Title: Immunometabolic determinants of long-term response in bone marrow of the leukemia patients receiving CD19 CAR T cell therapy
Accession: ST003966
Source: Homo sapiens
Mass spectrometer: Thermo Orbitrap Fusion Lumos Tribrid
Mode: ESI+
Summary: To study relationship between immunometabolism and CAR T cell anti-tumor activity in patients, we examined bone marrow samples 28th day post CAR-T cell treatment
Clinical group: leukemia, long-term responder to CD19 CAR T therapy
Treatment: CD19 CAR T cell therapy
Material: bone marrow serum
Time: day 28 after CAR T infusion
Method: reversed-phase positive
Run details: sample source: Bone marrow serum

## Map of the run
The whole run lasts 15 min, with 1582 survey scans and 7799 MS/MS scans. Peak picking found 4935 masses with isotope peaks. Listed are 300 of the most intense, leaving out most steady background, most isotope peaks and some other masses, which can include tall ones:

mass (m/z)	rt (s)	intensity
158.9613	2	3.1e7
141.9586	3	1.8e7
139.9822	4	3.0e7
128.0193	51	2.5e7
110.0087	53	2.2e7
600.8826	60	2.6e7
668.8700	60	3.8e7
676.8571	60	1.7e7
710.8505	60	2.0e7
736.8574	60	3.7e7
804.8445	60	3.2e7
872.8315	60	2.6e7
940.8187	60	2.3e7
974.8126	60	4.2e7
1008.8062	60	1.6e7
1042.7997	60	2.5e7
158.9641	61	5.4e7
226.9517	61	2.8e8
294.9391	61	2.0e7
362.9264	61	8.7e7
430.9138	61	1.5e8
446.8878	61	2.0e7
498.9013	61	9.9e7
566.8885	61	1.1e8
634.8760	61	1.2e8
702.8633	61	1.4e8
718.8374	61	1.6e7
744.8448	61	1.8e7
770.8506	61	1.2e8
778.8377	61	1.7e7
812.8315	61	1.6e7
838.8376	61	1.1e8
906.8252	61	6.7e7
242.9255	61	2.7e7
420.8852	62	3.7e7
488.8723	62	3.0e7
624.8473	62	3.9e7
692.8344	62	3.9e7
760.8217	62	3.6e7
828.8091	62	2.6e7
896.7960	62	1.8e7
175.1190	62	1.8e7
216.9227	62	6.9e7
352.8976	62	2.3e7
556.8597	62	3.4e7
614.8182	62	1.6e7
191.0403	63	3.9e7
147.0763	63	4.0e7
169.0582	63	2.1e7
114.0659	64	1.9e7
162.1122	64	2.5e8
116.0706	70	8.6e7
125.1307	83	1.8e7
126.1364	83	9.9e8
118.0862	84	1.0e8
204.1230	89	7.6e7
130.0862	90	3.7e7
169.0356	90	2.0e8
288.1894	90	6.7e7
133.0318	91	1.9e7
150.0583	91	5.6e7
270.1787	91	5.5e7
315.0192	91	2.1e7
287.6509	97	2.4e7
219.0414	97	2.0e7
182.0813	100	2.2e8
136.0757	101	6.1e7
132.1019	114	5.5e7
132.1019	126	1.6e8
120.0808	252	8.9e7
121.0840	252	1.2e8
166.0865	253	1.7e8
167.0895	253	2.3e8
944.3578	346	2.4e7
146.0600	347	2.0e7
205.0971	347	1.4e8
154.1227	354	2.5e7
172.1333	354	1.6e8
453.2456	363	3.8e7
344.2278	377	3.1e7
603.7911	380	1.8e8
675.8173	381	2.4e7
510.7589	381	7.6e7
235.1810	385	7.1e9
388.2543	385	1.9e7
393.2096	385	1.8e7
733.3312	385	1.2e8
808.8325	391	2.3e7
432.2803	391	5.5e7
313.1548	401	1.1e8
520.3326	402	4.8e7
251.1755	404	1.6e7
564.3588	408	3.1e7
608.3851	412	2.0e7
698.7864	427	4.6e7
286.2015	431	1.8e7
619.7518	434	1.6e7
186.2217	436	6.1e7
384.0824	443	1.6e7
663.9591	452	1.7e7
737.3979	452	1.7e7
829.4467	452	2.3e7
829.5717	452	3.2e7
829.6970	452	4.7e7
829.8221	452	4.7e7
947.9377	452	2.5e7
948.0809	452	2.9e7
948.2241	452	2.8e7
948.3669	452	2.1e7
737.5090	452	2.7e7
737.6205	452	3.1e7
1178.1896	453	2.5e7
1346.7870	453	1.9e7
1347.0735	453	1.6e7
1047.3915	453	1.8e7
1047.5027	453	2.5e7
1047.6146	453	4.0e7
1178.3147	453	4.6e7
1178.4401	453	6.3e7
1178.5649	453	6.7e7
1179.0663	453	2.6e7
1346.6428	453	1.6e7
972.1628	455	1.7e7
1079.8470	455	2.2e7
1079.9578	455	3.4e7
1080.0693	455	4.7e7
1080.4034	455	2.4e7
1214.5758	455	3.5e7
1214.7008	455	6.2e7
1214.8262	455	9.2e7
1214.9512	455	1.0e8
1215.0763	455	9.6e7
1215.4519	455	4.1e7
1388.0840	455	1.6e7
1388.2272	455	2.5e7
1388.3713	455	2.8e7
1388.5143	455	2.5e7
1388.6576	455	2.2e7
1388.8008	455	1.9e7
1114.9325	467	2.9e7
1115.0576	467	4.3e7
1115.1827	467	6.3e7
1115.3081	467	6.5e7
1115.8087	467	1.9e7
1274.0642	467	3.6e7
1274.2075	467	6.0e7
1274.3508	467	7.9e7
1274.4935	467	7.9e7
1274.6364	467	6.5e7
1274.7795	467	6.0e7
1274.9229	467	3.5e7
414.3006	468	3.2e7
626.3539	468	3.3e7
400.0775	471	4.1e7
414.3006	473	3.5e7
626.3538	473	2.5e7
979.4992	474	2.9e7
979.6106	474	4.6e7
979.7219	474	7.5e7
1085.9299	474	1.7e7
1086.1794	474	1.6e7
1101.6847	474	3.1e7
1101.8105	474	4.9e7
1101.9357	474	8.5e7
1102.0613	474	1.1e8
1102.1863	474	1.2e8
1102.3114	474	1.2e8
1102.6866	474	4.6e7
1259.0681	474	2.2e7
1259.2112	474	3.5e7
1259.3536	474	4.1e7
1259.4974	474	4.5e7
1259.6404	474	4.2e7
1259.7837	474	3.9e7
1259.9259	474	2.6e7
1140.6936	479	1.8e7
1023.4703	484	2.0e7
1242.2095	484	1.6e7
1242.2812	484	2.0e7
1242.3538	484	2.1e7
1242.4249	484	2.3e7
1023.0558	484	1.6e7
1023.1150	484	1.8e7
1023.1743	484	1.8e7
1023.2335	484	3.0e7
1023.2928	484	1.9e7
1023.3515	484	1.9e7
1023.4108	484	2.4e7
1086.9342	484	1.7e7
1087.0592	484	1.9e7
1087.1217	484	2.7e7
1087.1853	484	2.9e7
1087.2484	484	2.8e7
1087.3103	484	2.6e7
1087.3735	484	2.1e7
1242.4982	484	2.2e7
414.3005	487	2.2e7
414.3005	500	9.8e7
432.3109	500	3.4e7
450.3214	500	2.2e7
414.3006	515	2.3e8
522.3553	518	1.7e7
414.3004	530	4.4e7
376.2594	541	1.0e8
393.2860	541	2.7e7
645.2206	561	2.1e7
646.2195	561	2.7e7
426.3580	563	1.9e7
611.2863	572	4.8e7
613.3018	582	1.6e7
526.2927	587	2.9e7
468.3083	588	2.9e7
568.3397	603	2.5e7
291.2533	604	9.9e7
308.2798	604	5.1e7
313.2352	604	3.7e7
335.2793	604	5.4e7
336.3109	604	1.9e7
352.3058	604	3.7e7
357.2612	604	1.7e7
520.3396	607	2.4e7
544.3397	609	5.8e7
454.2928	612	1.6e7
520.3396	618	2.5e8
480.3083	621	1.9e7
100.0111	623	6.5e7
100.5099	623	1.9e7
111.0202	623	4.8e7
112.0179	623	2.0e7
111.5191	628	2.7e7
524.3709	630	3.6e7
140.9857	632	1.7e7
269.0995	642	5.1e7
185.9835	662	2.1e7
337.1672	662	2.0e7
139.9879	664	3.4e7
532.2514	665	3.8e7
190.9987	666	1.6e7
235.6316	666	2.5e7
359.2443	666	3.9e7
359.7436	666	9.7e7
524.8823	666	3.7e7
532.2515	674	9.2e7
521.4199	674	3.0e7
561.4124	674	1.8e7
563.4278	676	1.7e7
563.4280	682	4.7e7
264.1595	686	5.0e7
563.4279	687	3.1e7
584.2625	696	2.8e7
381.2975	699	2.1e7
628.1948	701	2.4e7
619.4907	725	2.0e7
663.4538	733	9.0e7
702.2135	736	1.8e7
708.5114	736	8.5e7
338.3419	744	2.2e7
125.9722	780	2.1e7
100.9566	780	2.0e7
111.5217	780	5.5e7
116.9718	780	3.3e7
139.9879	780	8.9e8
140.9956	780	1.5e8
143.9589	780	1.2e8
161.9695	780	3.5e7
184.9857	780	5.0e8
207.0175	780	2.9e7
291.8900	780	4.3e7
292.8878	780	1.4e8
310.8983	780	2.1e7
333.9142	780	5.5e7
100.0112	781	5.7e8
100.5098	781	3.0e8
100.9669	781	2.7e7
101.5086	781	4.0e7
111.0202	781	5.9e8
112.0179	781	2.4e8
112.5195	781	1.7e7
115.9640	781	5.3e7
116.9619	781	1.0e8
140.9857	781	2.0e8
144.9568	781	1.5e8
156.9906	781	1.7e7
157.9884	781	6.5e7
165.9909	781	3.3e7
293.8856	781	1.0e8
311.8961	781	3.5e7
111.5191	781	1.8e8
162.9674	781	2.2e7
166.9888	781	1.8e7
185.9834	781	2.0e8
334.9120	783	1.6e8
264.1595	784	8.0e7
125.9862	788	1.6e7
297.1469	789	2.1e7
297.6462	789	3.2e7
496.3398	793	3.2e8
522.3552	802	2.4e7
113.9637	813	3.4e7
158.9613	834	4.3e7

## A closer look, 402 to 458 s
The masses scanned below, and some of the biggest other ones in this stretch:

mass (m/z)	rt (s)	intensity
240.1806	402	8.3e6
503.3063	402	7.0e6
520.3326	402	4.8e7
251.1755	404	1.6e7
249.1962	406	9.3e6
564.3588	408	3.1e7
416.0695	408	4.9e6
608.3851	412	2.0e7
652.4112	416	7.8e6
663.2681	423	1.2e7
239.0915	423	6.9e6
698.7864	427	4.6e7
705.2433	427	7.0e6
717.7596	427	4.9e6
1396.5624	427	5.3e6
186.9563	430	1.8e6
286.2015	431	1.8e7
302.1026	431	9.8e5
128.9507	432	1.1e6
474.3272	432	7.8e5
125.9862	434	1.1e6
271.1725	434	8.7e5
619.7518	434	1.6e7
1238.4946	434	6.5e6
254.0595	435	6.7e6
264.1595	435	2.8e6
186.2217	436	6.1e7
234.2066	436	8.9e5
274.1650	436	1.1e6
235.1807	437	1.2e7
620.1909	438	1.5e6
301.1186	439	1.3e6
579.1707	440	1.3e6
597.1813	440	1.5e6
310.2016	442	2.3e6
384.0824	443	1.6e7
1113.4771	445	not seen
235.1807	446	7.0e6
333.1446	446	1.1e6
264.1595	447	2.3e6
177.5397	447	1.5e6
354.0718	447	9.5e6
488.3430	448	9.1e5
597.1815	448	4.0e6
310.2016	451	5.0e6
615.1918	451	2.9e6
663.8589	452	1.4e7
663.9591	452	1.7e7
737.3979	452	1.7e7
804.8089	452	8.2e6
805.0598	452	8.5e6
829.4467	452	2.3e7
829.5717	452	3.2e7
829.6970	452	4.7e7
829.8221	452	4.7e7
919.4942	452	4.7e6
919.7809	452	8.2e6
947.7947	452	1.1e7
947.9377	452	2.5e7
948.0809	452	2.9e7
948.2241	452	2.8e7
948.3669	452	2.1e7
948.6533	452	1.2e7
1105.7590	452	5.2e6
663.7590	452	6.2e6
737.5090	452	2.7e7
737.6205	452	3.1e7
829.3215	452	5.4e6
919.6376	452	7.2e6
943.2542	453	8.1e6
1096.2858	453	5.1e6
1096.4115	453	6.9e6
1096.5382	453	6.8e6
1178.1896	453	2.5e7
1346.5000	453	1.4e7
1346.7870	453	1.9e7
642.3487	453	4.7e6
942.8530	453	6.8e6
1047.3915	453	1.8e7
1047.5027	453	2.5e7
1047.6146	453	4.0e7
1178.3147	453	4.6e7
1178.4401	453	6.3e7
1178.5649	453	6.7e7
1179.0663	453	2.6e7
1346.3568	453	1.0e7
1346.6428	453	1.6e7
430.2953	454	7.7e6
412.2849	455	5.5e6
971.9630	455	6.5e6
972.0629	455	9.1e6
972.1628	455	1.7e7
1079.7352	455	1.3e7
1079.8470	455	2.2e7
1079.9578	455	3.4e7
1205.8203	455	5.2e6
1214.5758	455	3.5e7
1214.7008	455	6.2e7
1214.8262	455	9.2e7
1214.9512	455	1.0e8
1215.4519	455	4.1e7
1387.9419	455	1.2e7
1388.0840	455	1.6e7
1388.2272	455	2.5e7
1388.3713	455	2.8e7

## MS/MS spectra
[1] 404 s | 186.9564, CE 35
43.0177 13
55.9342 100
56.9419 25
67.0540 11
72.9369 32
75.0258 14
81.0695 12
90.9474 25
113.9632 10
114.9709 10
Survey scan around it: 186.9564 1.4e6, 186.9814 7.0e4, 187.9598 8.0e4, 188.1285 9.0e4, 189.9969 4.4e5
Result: Likely inorganic or metal-containing ion. (p = 0.80)

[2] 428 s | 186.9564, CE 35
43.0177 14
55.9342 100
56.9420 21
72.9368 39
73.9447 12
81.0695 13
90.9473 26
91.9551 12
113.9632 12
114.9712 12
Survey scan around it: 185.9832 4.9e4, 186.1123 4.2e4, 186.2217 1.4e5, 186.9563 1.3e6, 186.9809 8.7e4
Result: Likely inorganic or metal-containing ion. (p = 0.80)

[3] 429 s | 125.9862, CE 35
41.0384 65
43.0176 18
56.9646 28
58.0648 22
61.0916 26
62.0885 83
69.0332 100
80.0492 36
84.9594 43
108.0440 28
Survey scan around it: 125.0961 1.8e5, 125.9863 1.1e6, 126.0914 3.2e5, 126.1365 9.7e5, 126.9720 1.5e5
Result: Unassigned. The spectrum may be mixed.

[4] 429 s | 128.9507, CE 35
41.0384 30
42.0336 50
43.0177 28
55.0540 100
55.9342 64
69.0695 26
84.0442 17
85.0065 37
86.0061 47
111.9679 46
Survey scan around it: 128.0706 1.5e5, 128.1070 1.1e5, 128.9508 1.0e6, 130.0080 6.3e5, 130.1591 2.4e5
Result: Ion formula probably C2H3Cl2O2+. This spectrum alone may not be enough to confirm it. Some main peaks are unassigned, so the spectrum may be mixed.

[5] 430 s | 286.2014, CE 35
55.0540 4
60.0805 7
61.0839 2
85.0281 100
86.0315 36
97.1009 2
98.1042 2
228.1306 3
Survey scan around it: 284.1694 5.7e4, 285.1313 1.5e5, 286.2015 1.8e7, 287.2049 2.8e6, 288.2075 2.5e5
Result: Level 3: CAR 8:1 | C15H27NO4 | [M+H]+. The chain is known only by its carbons and double bonds.
Peaks: 85.0281 = C4H5O2+; 60.0805 = C3H10N+

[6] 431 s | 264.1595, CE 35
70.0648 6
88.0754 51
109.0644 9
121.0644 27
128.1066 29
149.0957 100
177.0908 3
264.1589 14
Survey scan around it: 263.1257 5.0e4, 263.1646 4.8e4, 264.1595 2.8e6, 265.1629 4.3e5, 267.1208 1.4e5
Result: C15H22NO3+; most likely C15H21NO3 as [M+H]+. No structure assigned. (p = 0.99). Likely class: Organooxygen compounds.
Possible structures for C15H21NO3 [M+H]+ (probability): 1-(4-methoxyphenyl)-2-methyl-2-morpholin-4-ylpropan-1-one, COc1ccc(C(=O)C(C)(C)N2CCOCC2)cc1 49%; 1-(3-methoxyphenyl)-2-methyl-2-morpholin-4-ylpropan-1-one, COc1cccc(C(=O)C(C)(C)N2CCOCC2)c1 26%; none of these 25%
Peaks: 264.1589 = C15H22NO3+ precursor; 149.0957 = C10H13O+ loss of C5H9NO2; 128.1066 = C7H14NO+ loss of C8H8O2; 121.0644 = C8H9O+ loss of C7H13NO2; 109.0644 = C7H9O+ loss of C8H13NO2; 88.0754 = C4H10NO+ loss of C11H12O2; 70.0648 = C4H8N+ loss of C11H14O3

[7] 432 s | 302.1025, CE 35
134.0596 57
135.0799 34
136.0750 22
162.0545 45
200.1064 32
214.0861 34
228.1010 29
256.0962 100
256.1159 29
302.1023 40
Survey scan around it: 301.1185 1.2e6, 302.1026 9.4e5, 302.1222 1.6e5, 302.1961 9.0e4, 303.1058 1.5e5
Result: Composition C16H16NO5+; not identified further. (p = 0.98).
Peaks: 302.1023 = C16H16NO5+ precursor; 256.0962 = C15H14NO3+ loss of CH2O2; 228.1010 = C14H14NO2+ loss of C2H2O3; 214.0861 = C13H12NO2+ loss of C3H4O3; 200.1064 = C13H14NO+ loss of C3H2O4; 162.0545 = C9H8NO2+ loss of C7H8O3; 136.0750 = C8H10NO+ loss of C8H6O4; 135.0799 = C9H11O+ loss of C7H5NO4; 134.0596 = C8H8NO+ loss of C8H8O4

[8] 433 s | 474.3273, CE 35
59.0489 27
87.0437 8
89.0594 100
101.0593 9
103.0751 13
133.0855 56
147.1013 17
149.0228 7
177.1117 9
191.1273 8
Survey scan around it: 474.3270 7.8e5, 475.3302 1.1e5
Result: C21H48NO10+; most likely C21H44O10 as [M+NH4]+. No structure assigned. (p = 0.98). Likely class: Organooxygen compounds.
Possible structures for C21H44O10 [M+NH4]+ (probability): CCOCCOCCOCCOCCOCCOCCOCCOCCOCCOC 12%; none of these 88%
Peaks: 191.1273 = C9H19O4+; 177.1117 = C8H17O4+; 149.0228 = C8H5O3+; 147.1013 = C7H15O3+; 133.0855 = C6H13O3+; 103.0751 = C5H11O2+; 101.0593 = C5H9O2+; 89.0594 = C4H9O2+; 87.0437 = C4H7O2+; 59.0489 = C3H7O+

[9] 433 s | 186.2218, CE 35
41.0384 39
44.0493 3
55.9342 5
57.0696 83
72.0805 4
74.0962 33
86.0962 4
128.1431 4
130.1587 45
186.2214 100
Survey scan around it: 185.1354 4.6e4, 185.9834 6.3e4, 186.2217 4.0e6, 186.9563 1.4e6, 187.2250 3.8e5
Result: Composition C12H28N+; not identified further. (p = 1.00). Likely class: Organonitrogen compounds.
Peaks: 186.2214 = C12H28N+ precursor; 130.1587 = C8H20N+ loss of C4H8; 128.1431 = C8H18N+ loss of C4H10; 86.0962 = C5H12N+ loss of C7H16; 74.0962 = C4H12N+ loss of C8H16; 72.0805 = C4H10N+ loss of C8H18; 57.0696 = C4H9+ loss of C8H19N; 44.0493 = C2H6N+ loss of C10H22; 41.0384 = C3H5+

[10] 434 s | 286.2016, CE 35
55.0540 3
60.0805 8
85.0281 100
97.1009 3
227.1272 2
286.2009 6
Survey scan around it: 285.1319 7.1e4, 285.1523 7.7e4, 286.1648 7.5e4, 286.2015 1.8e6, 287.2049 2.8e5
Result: Composition C15H28NO4+; not identified further. (p = 1.00). Likely class: Fatty Acyls.
Peaks: 286.2009 = C15H28NO4+ precursor; 85.0281 = C4H5O2+; 60.0805 = C3H10N+

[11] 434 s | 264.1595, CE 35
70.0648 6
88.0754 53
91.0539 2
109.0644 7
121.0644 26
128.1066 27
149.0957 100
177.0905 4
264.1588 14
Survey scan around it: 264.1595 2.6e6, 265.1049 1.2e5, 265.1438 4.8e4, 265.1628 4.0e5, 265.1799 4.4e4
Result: C15H22NO3+; most likely C15H21NO3 as [M+H]+. No structure assigned. (p = 0.99). Likely class: Organooxygen compounds.
Possible structures for C15H21NO3 [M+H]+ (probability): 1-(4-methoxyphenyl)-2-methyl-2-morpholin-4-ylpropan-1-one, COc1ccc(C(=O)C(C)(C)N2CCOCC2)cc1 49%; 1-(3-methoxyphenyl)-2-methyl-2-morpholin-4-ylpropan-1-one, COc1cccc(C(=O)C(C)(C)N2CCOCC2)c1 26%; none of these 25%
Peaks: 264.1588 = C15H22NO3+ precursor; 177.0905 = C11H13O2+ loss of C4H9NO; 149.0957 = C10H13O+ loss of C5H9NO2; 128.1066 = C7H14NO+ loss of C8H8O2; 121.0644 = C8H9O+ loss of C7H13NO2; 109.0644 = C7H9O+ loss of C8H13NO2; 88.0754 = C4H10NO+ loss of C11H12O2; 70.0648 = C4H8N+ loss of C11H14O3

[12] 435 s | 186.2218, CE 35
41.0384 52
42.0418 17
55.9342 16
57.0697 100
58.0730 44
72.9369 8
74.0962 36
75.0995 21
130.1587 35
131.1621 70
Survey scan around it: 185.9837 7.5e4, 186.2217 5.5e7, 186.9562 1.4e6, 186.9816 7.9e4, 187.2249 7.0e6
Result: Composition C12H28N+; not identified further. (p = 1.00). Likely class: Organonitrogen compounds.
Peaks: 130.1587 = C8H20N+ loss of C4H8; 74.0962 = C4H12N+ loss of C8H16; 57.0697 = C4H9+ loss of C8H19N; 41.0384 = C3H5+

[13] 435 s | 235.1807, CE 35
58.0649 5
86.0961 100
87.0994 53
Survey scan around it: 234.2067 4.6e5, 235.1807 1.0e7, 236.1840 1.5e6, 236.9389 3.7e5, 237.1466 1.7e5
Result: C14H23N2O+; most likely C14H22N2O as [M+H]+. No structure assigned. (p = 0.99). Likely class: Benzene and substituted derivatives.
Peaks: 86.0961 = C5H12N+ loss of C9H11NO; 58.0649 = C3H8N+ loss of C11H15NO

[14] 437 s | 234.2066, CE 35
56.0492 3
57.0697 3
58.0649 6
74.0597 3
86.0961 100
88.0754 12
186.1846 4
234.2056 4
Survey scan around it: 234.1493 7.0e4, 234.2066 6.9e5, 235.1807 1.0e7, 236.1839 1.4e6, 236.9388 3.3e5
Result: Ion formula probably C12H28NO3+. (p = 0.87).
Peaks: 234.2056 = C12H28NO3+ precursor; 186.1846 = C11H24NO+ loss of CH4O2; 88.0754 = C4H10NO+ loss of C8H18O2; 86.0961 = C5H12N+ loss of C7H16O3; 58.0649 = C3H8N+ loss of C9H20O3

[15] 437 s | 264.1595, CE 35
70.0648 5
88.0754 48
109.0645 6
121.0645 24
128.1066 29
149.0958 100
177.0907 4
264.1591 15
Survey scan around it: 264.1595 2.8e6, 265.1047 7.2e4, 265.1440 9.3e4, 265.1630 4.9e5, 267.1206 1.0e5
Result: Composition C15H22NO3+; not identified further. (p = 1.00). Likely class: Organooxygen compounds.
Peaks: 264.1591 = C15H22NO3+ precursor; 149.0958 = C10H13O+ loss of C5H9NO2; 128.1066 = C7H14NO+ loss of C8H8O2; 121.0645 = C8H9O+ loss of C7H13NO2; 109.0645 = C7H9O+ loss of C8H13NO2; 88.0754 = C4H10NO+ loss of C11H12O2; 70.0648 = C4H8N+ loss of C11H14O3

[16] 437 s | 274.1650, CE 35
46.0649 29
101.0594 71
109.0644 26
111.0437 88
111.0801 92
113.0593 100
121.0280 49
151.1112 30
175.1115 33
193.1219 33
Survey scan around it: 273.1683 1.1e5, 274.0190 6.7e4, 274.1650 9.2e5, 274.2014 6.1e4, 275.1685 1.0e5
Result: Composition C13H24NO5+; not identified further. (p = 0.95).
Peaks: 193.1219 = C12H17O2+; 175.1115 = C12H15O+; 151.1112 = C10H15O+ loss of C3H9NO4; 121.0280 = C7H5O2+; 113.0593 = C6H9O2+ loss of C7H15NO3; 111.0801 = C7H11O+ loss of C6H13NO4; 111.0437 = C6H7O2+ loss of C7H17NO3; 109.0644 = C7H9O+ loss of C6H15NO4; 101.0594 = C5H9O2+ loss of C8H15NO3

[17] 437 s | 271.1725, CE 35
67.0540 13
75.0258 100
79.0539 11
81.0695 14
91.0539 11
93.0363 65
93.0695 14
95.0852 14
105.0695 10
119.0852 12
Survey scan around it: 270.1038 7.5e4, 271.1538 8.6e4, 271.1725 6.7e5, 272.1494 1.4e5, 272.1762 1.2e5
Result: Level 4: C15H27O2S+.
Peaks: 119.0852 = C9H11+; 105.0695 = C8H9+; 95.0852 = C7H11+ loss of C8H16O2S; 93.0695 = C7H9+ loss of C8H18O2S; 93.0363 = C3H9OS+ loss of C12H18O; 91.0539 = C7H7+; 81.0695 = C6H9+ loss of C9H18O2S; 79.0539 = C6H7+ loss of C9H20O2S; 75.0258 = C3H7S+ loss of C12H20O2; 67.0540 = C5H7+

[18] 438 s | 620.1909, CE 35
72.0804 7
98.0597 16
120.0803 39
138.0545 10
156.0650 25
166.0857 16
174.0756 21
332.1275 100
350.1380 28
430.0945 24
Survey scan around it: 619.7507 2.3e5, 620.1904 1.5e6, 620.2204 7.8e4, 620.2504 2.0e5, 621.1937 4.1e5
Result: Fragments with one fitting formula: 174.0756 C7H12NO4+, 166.0857 C9H12NO2+, 156.0650 C7H10NO3+, 138.0545 C7H8NO2+, 120.0803 C8H10N+, 98.0597 C5H8NO+, 72.0804 C4H10N+. Formula candidates: C28H34N3O11S+, score 0.42.

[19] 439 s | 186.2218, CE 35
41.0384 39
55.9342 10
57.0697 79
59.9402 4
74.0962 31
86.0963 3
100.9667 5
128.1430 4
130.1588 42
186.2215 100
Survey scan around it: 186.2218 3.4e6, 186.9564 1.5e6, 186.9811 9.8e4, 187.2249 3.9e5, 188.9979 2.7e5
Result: Composition C12H28N+; not identified further. (p = 1.00). Likely class: Organonitrogen compounds.
Peaks: 186.2215 = C12H28N+ precursor; 130.1588 = C8H20N+ loss of C4H8; 128.1430 = C8H18N+ loss of C4H10; 86.0963 = C5H12N+ loss of C7H16; 74.0962 = C4H12N+ loss of C8H16; 57.0697 = C4H9+ loss of C8H19N; 41.0384 = C3H5+

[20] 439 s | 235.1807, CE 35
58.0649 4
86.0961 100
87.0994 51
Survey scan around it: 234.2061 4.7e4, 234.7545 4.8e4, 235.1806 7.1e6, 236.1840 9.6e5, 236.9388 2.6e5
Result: C14H23N2O+; most likely C14H22N2O as [M+H]+. No structure assigned. (p = 0.99). Likely class: Benzene and substituted derivatives.
Peaks: 86.0961 = C5H12N+ loss of C9H11NO; 58.0649 = C3H8N+ loss of C11H15NO

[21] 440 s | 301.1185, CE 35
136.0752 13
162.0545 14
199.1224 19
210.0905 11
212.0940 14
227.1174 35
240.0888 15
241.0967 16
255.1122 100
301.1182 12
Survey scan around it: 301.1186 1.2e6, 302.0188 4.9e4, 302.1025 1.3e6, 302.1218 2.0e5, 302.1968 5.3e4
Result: C16H17N2O4+; most likely C16H16N2O4 as [M+H]+. No structure assigned. (p = 0.86).
Peaks: 301.1182 = C16H17N2O4+ precursor; 255.1122 = C15H15N2O2+ loss of CH2O2; 241.0967 = C14H13N2O2+ loss of C2H4O2; 240.0888 = C14H12N2O2+•; 227.1174 = C14H15N2O+ loss of C2H2O3; 212.0940 = C13H12N2O+•; 210.0905 = C14H12NO+ loss of C2H5NO3; 199.1224 = C13H15N2+ loss of C3H2O4; 162.0545 = C9H8NO2+ loss of C7H9NO2; 136.0752 = C8H10NO+ loss of C8H7NO3

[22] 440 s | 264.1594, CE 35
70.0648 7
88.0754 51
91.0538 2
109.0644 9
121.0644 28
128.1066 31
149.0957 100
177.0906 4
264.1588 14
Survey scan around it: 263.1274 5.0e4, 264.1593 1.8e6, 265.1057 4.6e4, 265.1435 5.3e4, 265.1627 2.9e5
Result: Composition C15H22NO3+; not identified further. (p = 1.00). Likely class: Organooxygen compounds.
Peaks: 264.1588 = C15H22NO3+ precursor; 149.0957 = C10H13O+ loss of C5H9NO2; 128.1066 = C7H14NO+ loss of C8H8O2; 121.0644 = C8H9O+ loss of C7H13NO2; 109.0644 = C7H9O+ loss of C8H13NO2; 88.0754 = C4H10NO+ loss of C11H12O2; 70.0648 = C4H8N+ loss of C11H14O3

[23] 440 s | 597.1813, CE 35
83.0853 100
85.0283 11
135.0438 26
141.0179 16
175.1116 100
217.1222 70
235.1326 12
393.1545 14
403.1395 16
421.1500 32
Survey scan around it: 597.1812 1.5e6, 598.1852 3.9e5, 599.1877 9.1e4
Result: Ion formula probably C27H33O15+. (p = 0.72).
Peaks: 235.1326 = C14H19O3+; 217.1222 = C14H17O2+; 175.1116 = C12H15O+; 141.0179 = C6H5O4+; 135.0438 = C8H7O2+; 85.0283 = C4H5O2+; 83.0853 = C6H11+

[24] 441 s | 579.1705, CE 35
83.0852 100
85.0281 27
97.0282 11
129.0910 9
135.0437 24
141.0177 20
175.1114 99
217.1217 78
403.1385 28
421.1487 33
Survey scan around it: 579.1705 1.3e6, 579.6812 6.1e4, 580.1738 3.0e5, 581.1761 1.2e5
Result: Ion formula probably C27H31O14+. Another ion of the same compound would help confirm this. (p = 0.70).
Peaks: 421.1487 = C21H25O9+ loss of C6H6O5; 403.1385 = C21H23O8+ loss of C6H8O6; 217.1217 = C14H17O2+; 175.1114 = C12H15O+; 141.0177 = C6H5O4+; 135.0437 = C8H7O2+; 129.0910 = C7H13O2+; 97.0282 = C5H5O2+; 85.0281 = C4H5O2+; 83.0852 = C6H11+

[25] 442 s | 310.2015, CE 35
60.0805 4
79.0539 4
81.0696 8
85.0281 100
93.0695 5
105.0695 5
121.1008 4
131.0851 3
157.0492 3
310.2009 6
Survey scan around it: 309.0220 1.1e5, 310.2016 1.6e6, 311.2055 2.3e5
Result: acylcarnitine; CAR 10:3; C17H27NO4; [M+H]+.
Peaks: 310.2009 = C17H28NO4+ precursor; 121.1008 = C9H13+ loss of C8H15NO4; 105.0695 = C8H9+; 93.0695 = C7H9+; 85.0281 = C4H5O2+; 81.0696 = C6H9+; 79.0539 = C6H7+; 60.0805 = C3H10N+

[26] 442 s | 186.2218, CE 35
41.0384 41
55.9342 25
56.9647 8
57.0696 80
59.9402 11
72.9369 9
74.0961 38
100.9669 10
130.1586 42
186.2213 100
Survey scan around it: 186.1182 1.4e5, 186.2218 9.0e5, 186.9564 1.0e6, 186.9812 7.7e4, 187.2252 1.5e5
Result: Composition C12H28N+; not identified further. (p = 1.00). Likely class: Organonitrogen compounds.
Peaks: 186.2213 = C12H28N+ precursor; 130.1586 = C8H20N+ loss of C4H8; 74.0961 = C4H12N+ loss of C8H16; 57.0696 = C4H9+ loss of C8H19N; 41.0384 = C3H5+

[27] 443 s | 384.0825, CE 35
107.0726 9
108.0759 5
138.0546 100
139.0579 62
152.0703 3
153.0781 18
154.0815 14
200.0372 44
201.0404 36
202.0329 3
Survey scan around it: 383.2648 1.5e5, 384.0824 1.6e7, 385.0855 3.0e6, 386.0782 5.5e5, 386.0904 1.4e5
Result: [M+H]+, C16H15F2N3O4S, COc1ccnc(CS(=O)c2nc3ccc(OC(F)F)cc3[nH]2)c1OC, Pantoprazole [level 2]. (Benzimidazoles).
Peaks: 201.0404 = C9H9F2NS+•; 152.0703 = C8H10NO2+ (piece *Cc1nccc(OC)c1OC); 138.0546 = C7H8NO2+ (piece *c1nccc(OC)c1OC)

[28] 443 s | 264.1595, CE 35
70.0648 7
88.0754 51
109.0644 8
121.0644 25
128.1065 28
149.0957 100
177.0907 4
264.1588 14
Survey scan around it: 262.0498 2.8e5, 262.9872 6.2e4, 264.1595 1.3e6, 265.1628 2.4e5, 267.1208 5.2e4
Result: Composition C15H22NO3+; not identified further. (p = 1.00). Likely class: Organooxygen compounds.
Peaks: 264.1588 = C15H22NO3+ precursor; 149.0957 = C10H13O+ loss of C5H9NO2; 128.1065 = C7H14NO+ loss of C8H8O2; 121.0644 = C8H9O+ loss of C7H13NO2; 109.0644 = C7H9O+ loss of C8H13NO2; 88.0754 = C4H10NO+ loss of C11H12O2; 70.0648 = C4H8N+ loss of C11H14O3

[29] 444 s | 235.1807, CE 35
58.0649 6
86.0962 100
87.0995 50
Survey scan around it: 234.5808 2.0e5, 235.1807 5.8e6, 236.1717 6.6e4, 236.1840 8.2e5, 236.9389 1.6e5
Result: C14H23N2O+; most likely C14H22N2O as [M+H]+. No structure assigned. (p = 0.99). Likely class: Benzene and substituted derivatives.
Peaks: 86.0962 = C5H12N+ loss of C9H11NO; 58.0649 = C3H8N+ loss of C11H15NO

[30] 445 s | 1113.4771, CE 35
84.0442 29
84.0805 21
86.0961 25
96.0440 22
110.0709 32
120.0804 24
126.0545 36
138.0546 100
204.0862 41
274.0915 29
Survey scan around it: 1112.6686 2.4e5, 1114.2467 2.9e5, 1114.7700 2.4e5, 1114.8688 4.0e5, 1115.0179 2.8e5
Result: Fragments with one fitting formula: 138.0546 C7H8NO2+, 126.0545 C6H8NO2+, 120.0804 C8H10N+, 110.0709 C5H8N3+, 96.0440 C5H6NO+, 86.0961 C5H12N+, 84.0805 C5H10N+, 84.0442 C4H6NO+.

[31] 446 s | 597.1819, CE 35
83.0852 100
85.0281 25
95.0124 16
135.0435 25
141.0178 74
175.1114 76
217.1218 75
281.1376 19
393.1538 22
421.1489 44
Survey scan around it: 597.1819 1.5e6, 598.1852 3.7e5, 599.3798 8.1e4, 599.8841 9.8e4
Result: Ion formula probably C27H33O15+. (p = 0.72).
Peaks: 421.1489 = C21H25O9+ loss of C6H8O6; 393.1538 = C20H25O8+; 281.1376 = C15H21O5+; 217.1218 = C14H17O2+; 175.1114 = C12H15O+; 141.0178 = C6H5O4+; 135.0435 = C8H7O2+; 95.0124 = C5H3O2+; 85.0281 = C4H5O2+; 83.0852 = C6H11+

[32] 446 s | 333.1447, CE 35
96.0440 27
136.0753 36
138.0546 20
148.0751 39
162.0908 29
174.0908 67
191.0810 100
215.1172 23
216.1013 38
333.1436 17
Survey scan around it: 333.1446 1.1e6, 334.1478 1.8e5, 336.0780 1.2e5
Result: Ion formula probably C17H21N2O5+. (p = 0.52).
Peaks: 333.1436 = C17H21N2O5+ precursor; 216.1013 = C13H14NO2+ loss of C4H7NO3; 215.1172 = C13H15N2O+ loss of C4H6O4; 191.0810 = C10H11N2O2+ loss of C7H10O3; 174.0908 = C11H12NO+ loss of C6H9NO4; 162.0908 = C10H12NO+ loss of C7H9NO4; 148.0751 = C9H10NO+ loss of C8H11NO4; 138.0546 = C7H8NO2+ loss of C10H13NO3; 136.0753 = C8H10NO+ loss of C9H11NO4; 96.0440 = C5H6NO+

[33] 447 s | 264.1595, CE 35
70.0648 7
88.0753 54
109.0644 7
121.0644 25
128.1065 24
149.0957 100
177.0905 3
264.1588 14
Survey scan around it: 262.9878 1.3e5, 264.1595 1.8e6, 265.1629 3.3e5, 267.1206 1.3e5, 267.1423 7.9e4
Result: Composition C15H22NO3+; not identified further. (p = 1.00). Likely class: Organooxygen compounds.
Peaks: 264.1588 = C15H22NO3+ precursor; 149.0957 = C10H13O+ loss of C5H9NO2; 128.1065 = C7H14NO+ loss of C8H8O2; 121.0644 = C8H9O+ loss of C7H13NO2; 109.0644 = C7H9O+ loss of C8H13NO2; 88.0753 = C4H10NO+ loss of C11H12O2; 70.0648 = C4H8N+ loss of C11H14O3

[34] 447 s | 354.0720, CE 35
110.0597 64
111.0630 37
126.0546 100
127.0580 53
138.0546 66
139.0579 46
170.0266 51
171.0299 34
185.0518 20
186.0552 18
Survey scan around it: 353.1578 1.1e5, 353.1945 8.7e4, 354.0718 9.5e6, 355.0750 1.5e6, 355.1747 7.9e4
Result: 4'-O-Demethyl pantoprazole sulfide, COc1c(CSc2nc3ccc(OC(F)F)cc3[nH]2)[nH]ccc1=O or a close isomer (C15H13F2N3O3S, [M+H]+). (p = 0.90). Likely class: Benzimidazoles.
Possible structures for C15H13F2N3O3S [M+H]+ (probability): 4'-O-Demethyl pantoprazole sulfide, COc1c(CSc2nc3ccc(OC(F)F)cc3[nH]2)[nH]ccc1=O 30%; none of these 70%
Peaks: 185.0518 = C8H7F2N2O+ loss of C7H7NO2S; 170.0266 = C7H8NO2S+ loss of C8H6F2N2O; 138.0546 = C7H8NO2+; 127.0580 = C7H11S+; 126.0546 = C6H8NO2+; 110.0597 = C6H8NO+

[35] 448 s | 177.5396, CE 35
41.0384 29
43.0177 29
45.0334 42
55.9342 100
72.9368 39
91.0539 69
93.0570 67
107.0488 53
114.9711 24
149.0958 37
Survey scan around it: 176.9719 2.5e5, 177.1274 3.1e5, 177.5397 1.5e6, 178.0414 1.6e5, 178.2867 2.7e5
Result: No annotation.

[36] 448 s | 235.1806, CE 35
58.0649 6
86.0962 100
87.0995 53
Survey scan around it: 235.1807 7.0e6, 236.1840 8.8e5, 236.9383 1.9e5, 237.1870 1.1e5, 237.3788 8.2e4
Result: C14H23N2O+; most likely C14H22N2O as [M+H]+. No structure assigned. (p = 0.99). Likely class: Benzene and substituted derivatives.
Peaks: 86.0962 = C5H12N+ loss of C9H11NO; 58.0649 = C3H8N+ loss of C11H15NO

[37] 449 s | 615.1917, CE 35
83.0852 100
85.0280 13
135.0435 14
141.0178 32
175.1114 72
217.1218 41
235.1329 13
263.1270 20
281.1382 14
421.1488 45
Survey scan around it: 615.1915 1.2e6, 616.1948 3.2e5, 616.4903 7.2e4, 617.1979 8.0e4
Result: Ion formula probably C27H35O16+. Another ion of the same compound would help confirm this. (p = 0.61).
Peaks: 421.1488 = C21H25O9+ loss of C6H10O7; 281.1382 = C15H21O5+; 263.1270 = C15H19O4+; 235.1329 = C14H19O3+; 217.1218 = C14H17O2+; 175.1114 = C12H15O+; 141.0178 = C6H5O4+; 135.0435 = C8H7O2+; 85.0280 = C4H5O2+; 83.0852 = C6H11+

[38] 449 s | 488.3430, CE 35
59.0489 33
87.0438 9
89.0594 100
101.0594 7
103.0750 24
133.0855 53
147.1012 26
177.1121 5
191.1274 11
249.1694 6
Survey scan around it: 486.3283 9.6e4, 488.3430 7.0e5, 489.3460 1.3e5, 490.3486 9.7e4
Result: C22H50NO10+; most likely C22H46O10 as [M+NH4]+. No structure assigned. (p = 0.99). Likely class: Organooxygen compounds.
Possible structures for C22H46O10 [M+NH4]+ (probability): CCCOCCOCCOCCOCCOCCOCCOCCOCCOCCOC 28%; COCCOCCOCCOCCOCCOCCOCCOCCOCCOC(C)C 11%; none of these 61%
Peaks: 249.1694 = C12H25O5+; 191.1274 = C9H19O4+; 177.1121 = C8H17O4+; 147.1012 = C7H15O3+; 133.0855 = C6H13O3+; 103.0750 = C5H11O2+; 101.0594 = C5H9O2+; 89.0594 = C4H9O2+; 87.0438 = C4H7O2+; 59.0489 = C3H7O+

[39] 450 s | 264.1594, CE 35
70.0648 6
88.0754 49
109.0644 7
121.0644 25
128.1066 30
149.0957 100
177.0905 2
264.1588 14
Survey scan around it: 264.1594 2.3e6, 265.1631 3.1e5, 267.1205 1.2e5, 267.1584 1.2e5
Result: Composition C15H22NO3+; not identified further. (p = 1.00). Likely class: Organooxygen compounds.
Peaks: 264.1588 = C15H22NO3+ precursor; 149.0957 = C10H13O+ loss of C5H9NO2; 128.1066 = C7H14NO+ loss of C8H8O2; 121.0644 = C8H9O+ loss of C7H13NO2; 109.0644 = C7H9O+ loss of C8H13NO2; 88.0754 = C4H10NO+ loss of C11H12O2; 70.0648 = C4H8N+ loss of C11H14O3

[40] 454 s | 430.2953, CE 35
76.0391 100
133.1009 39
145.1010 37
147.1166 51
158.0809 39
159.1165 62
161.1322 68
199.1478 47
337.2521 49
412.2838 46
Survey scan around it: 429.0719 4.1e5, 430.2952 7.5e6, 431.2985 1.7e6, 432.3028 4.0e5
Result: Composition C26H40NO4+; not identified further. (p = 1.00). Likely class: Steroids and steroid derivatives.
Peaks: 412.2838 = C26H38NO3+ loss of H2O; 337.2521 = C24H33O+ loss of C2H7NO3; 199.1478 = C15H19+; 161.1322 = C12H17+; 159.1165 = C12H15+; 158.0809 = C7H12NO3+; 147.1166 = C11H15+; 145.1010 = C11H13+; 133.1009 = C10H13+; 76.0391 = C2H6NO2+

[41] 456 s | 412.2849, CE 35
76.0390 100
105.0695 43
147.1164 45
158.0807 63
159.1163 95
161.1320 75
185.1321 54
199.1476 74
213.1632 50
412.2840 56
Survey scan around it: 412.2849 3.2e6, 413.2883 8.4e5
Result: Comes out with scan 40, which has this ion among its fragments, so it may be a piece formed before the scan. From this scan alone: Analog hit: Glycoursodeoxycholic acid | CC(CCC(=O)NCC(=O)O)C1CCC2C3C(O)CC4CC(O)CCC4(C)C3CCC12C | [M+H-2H2O]+ | delta -2.0157 | -H2. That gives C26H38NO3+. Treat the relationship as a lead only.
Peaks: 412.2840 = C26H38NO3+ precursor; 213.1632 = C16H21+ loss of C10H17NO3; 199.1476 = C15H19+; 185.1321 = C14H17+; 161.1320 = C12H17+; 159.1163 = C12H15+; 158.0807 = C7H12NO3+; 147.1164 = C11H15+; 105.0695 = C8H9+; 76.0390 = C2H6NO2+

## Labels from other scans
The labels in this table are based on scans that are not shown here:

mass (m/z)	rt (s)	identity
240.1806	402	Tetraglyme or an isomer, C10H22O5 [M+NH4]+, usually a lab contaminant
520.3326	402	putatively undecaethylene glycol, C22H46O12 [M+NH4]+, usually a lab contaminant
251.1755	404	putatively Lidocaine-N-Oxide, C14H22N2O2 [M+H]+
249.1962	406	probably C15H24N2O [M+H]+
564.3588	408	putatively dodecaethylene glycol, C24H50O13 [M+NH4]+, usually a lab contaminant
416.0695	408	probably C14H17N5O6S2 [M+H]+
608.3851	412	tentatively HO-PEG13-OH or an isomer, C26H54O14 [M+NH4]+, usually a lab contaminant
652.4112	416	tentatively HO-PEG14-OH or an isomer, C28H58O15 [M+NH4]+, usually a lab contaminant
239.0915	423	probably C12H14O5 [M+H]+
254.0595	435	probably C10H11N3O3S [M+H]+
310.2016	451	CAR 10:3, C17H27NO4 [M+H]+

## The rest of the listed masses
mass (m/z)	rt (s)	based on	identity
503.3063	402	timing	probably [M+H]+ of the molecule that gives 520.3326 (putatively undecaethylene glycol), usually a lab contaminant
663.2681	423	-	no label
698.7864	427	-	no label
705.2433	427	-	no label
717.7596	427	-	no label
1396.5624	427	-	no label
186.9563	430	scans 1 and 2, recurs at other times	probably an inorganic or metal-containing ion (perhaps background, or a peak's tail)
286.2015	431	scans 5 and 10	CAR 8:1, C15H27NO4 [M+H]+
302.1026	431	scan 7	C16H16NO5+
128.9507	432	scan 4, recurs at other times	tentatively C2H3Cl2O2+ (the spectrum may be mixed) (perhaps background, or a peak's tail)
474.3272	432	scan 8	probably C21H44O10 [M+NH4]+
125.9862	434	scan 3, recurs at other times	no label (perhaps background, or a peak's tail)
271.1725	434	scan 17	C15H27O2S+
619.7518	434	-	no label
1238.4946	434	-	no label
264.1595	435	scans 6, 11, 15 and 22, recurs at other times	probably C15H21NO3 [M+H]+ (perhaps background, or a peak's tail)
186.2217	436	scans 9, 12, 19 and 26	C12H28N+
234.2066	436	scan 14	tentatively C12H28NO3+
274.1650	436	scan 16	C13H24NO5+
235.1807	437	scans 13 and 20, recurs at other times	probably C14H22N2O [M+H]+ (perhaps background, or a peak's tail)
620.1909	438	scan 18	no label
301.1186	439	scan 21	probably C16H16N2O4 [M+H]+
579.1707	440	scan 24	tentatively C27H31O14+
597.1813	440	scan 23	tentatively C27H33O15+
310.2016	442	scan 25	CAR 10:3, C17H27NO4 [M+H]+
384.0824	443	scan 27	putatively Pantoprazole, C16H15F2N3O4S [M+H]+
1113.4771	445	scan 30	no label
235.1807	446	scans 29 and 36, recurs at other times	probably C14H22N2O [M+H]+ (perhaps background, or a peak's tail)
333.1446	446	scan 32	tentatively C17H21N2O5+
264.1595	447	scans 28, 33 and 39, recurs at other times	C15H22NO3+ (perhaps background, or a peak's tail)
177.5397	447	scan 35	no label
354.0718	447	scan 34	4'-O-Demethyl pantoprazole sulfide or an isomer, C15H13F2N3O3S [M+H]+
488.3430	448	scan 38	probably C22H46O10 [M+NH4]+
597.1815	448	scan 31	tentatively C27H33O15+
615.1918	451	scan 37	tentatively C27H35O16+
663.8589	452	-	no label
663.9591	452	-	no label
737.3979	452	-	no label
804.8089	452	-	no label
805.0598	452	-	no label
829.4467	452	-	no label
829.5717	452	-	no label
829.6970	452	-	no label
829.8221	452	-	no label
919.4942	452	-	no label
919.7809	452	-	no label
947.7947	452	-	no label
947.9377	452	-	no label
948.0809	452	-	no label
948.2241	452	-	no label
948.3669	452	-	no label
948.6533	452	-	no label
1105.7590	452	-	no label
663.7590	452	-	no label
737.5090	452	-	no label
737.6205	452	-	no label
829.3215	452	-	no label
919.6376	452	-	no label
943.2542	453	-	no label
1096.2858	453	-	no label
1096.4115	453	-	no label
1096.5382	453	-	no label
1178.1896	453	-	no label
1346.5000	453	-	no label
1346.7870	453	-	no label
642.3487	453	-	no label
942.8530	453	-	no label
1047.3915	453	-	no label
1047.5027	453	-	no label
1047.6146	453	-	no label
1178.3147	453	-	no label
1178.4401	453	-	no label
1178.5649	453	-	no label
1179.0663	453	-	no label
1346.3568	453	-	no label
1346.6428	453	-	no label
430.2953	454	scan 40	C26H40NO4+
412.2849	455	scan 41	C26H38NO3+
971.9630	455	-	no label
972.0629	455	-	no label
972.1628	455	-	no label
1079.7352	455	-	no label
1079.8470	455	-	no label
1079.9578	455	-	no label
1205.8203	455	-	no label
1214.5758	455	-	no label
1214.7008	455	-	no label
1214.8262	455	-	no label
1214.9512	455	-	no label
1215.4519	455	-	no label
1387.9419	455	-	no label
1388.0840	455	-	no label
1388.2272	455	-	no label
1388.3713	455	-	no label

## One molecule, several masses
- At 402 s, 2 masses probably come from one molecule, putatively undecaethylene glycol (C22H46O12), usually a lab contaminant: 520.3326 [M+NH4]+ and 503.3063 [M+H]+.